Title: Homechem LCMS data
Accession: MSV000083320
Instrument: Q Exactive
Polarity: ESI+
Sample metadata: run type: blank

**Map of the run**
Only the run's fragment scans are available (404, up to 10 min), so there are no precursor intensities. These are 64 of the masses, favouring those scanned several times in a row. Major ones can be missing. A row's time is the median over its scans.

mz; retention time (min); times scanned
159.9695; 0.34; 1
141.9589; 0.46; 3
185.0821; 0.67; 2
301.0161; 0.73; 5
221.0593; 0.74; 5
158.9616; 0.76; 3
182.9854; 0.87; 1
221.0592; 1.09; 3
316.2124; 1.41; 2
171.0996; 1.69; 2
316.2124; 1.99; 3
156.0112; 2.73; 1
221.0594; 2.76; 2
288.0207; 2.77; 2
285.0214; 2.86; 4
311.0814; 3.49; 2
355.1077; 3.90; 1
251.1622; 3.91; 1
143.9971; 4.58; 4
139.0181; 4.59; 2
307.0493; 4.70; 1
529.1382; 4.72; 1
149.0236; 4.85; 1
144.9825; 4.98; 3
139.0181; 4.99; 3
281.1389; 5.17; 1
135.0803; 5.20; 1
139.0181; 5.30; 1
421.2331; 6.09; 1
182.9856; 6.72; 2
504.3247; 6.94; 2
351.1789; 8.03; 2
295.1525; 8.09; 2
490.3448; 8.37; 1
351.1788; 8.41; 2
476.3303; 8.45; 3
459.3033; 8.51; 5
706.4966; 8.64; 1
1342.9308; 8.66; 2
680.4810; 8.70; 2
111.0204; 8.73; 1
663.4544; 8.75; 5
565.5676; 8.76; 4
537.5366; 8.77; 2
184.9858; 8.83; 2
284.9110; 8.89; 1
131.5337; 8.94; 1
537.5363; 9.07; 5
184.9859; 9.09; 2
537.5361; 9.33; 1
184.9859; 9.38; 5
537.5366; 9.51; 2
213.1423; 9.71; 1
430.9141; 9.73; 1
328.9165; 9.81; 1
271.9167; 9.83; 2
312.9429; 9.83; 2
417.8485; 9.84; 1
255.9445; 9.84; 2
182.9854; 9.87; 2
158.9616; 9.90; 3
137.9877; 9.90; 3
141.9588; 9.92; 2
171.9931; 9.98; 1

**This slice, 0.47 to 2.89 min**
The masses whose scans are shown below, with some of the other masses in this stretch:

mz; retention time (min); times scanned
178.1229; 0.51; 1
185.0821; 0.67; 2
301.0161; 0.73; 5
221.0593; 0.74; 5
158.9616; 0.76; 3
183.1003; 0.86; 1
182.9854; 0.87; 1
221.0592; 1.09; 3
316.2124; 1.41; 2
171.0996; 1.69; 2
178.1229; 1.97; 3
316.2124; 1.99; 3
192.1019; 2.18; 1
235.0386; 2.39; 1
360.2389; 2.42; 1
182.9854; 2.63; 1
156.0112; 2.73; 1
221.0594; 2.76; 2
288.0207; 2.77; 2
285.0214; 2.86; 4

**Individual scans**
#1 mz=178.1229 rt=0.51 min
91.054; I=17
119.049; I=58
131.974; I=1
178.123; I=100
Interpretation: The ion is C11H16NO+. (p = 1.00).
Fragment ions:
178.123 = C11H16NO+ (precursor)
119.049 = C8H7O+
91.054 = C7H7+
Candidates for C11H16NO [M]+, with the chance of each:
trimethyl(phenacyl)azanium, C[N+](C)(C)CC(=O)c1ccccc1 (0.14)
(2-formylphenyl)methyl-trimethylazanium, C[N+](C)(C)Cc1ccccc1C=O (0.09)
trimethyl-(4-methylbenzoyl)azanium, Cc1ccc(C(=O)[N+](C)(C)C)cc1 (0.07)
[(E)-2-(4-hydroxyphenyl)ethenyl]-trimethylazanium, C[N+](C)(C)C=Cc1ccc(O)cc1 (0.06)
other (0.64)

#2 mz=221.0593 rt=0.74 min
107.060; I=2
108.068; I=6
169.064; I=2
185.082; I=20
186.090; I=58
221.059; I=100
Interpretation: Ion C10H10ClN4+, likely [M+H]+ of C10H9ClN4; structure open. (p = 0.98).
Fragment ions:
221.059 = C10H10ClN4+ (precursor)
186.090 = C10H10N4+•
185.082 = C10H9N4+
108.068 = C6H8N2+•
Candidates for C10H9ClN4 [M+H]+, with the chance of each:
4-N-(6-chloropyridazin-3-yl)benzene-1,4-diamine, Nc1ccc(Nc2ccc(Cl)nn2)cc1 (0.29)
4-N-(5-chloropyrimidin-2-yl)benzene-1,4-diamine, Nc1ccc(Nc2ncc(Cl)cn2)cc1 (0.04)
Nc1ccc(Nc2nccc(Cl)n2)cc1 (in silico) (0.03)
other (0.64)

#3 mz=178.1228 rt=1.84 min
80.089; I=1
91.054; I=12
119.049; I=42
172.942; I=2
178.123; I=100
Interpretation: The ion is C11H16NO+. (p = 1.00).
Fragment ions:
178.123 = C11H16NO+ (precursor)
119.049 = C8H7O+
91.054 = C7H7+

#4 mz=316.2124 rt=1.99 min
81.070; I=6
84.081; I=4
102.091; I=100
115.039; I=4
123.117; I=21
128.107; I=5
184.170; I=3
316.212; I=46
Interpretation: Ion C16H30NO5+, likely [M+H]+ of C16H29NO5; structure open. (p = 0.91). Class: Fatty Acyls.
Fragment ions:
316.212 = C16H30NO5+ (precursor)
128.107 = C7H14NO+
123.117 = C9H15+
102.091 = C5H12NO+
84.081 = C5H10N+
81.070 = C6H9+
Candidates for C16H29NO5 [M+H]+, with the chance of each:
COC(=O)CCC(=O)OCCN1C(C)(C)CC(O)CC1(C)C (0.11)
CC1(C)CC(OC(=O)CCCC(=O)O)CC(C)(C)N1CCO (in silico) (0.03)
COC(=O)CCC(=O)OC1CC(C)(C)N(CCO)C(C)(C)C1 (in silico) (0.03)
other (0.83)

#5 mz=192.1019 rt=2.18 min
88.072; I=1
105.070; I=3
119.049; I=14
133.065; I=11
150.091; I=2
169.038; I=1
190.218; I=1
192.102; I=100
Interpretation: The ion is C11H14NO2+. (p = 1.00).
Fragment ions:
192.102 = C11H14NO2+ (precursor)
150.091 = C9H12NO+
133.065 = C9H9O+
119.049 = C8H7O+
105.070 = C8H9+

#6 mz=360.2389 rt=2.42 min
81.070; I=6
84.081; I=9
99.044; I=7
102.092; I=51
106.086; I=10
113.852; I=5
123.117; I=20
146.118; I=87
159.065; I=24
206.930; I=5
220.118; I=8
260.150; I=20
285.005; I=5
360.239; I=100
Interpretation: Ion C18H34NO6+, likely [M+H]+ of C18H33NO6; structure open. (p = 0.97).
Fragment ions:
360.239 = C18H34NO6+ (precursor)
260.150 = C12H22NO5+
220.118 = C9H18NO5+
159.065 = C7H11O4+
146.118 = C7H16NO2+
123.117 = C9H15+
106.086 = C4H12NO2+
102.092 = C5H12NO+
99.044 = C5H7O2+
84.081 = C5H10N+
81.070 = C6H9+
Candidates for C18H33NO6 [M+H]+, with the chance of each:
COC(=O)CCC(=O)OC1CC(C)(C)N(OCC(C)(C)O)C(C)(C)C1 (0.04)
CC(C)(O)CON1C(C)(C)CC(OC(=O)CCCC(=O)O)CC1(C)C (0.03)
CC1(C)CC(O)CC(C)(C)N1CCOCCOC(=O)CCCC(=O)O (in silico) (0.03)
other (0.90)

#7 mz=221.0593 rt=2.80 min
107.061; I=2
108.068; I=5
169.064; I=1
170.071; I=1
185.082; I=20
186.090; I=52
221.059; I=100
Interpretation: Ion C10H10ClN4+, likely [M+H]+ of C10H9ClN4; structure open. (p = 0.98).
Fragment ions:
221.059 = C10H10ClN4+ (precursor)
186.090 = C10H10N4+•
185.082 = C10H9N4+
Candidates for C10H9ClN4 [M+H]+, with the chance of each:
4-N-(6-chloropyridazin-3-yl)benzene-1,4-diamine, Nc1ccc(Nc2ccc(Cl)nn2)cc1 (0.29)
4-N-(5-chloropyrimidin-2-yl)benzene-1,4-diamine, Nc1ccc(Nc2ncc(Cl)cn2)cc1 (0.04)
Nc1ccc(Nc2nccc(Cl)n2)cc1 (in silico) (0.03)
other (0.64)

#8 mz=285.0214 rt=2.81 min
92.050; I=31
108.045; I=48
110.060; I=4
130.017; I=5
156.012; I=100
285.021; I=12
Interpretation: Putatively Sulfachloropyridazine (C10H9ClN4O2S, [M+H]+): Nc1ccc(S(=O)(=O)Nc2ccc(Cl)nn2)cc1.
Fragment ions:
285.021 = C10H10ClN4O2S+ (precursor)
156.012 = C6H6NO2S+ (*S(=O)(=O)c1ccc(N)cc1)
130.017 = C4H5ClN3+ (*Nc1ccc(Cl)nn1)
110.060 = C6H8NO+
108.045 = C6H6NO+
92.050 = C6H6N+ (*c1ccc(N)cc1)

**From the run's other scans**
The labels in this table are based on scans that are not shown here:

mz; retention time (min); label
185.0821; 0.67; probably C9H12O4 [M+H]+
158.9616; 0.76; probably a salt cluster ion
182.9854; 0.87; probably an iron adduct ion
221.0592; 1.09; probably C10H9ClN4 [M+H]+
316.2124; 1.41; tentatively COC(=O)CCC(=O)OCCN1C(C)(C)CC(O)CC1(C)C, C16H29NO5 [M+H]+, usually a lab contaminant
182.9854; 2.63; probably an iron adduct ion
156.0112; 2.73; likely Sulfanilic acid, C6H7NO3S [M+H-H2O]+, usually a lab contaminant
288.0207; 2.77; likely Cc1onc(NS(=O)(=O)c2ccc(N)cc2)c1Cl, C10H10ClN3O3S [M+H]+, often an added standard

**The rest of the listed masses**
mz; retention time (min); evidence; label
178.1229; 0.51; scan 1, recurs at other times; C11H16NO+ (perhaps background, or a peak's tail)
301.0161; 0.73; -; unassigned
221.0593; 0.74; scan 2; probably C10H9ClN4 [M+H]+
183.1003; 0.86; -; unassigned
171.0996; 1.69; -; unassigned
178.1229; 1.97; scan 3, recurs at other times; C11H16NO+ (perhaps background, or a peak's tail)
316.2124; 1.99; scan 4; probably C16H29NO5 [M+H]+
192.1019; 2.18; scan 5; C11H14NO2+
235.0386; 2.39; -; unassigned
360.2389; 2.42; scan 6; probably C18H33NO6 [M+H]+
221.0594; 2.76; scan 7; probably C10H9ClN4 [M+H]+
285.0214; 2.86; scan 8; putatively Sulfachloropyridazine, C10H9ClN4O2S [M+H]+, often an added standard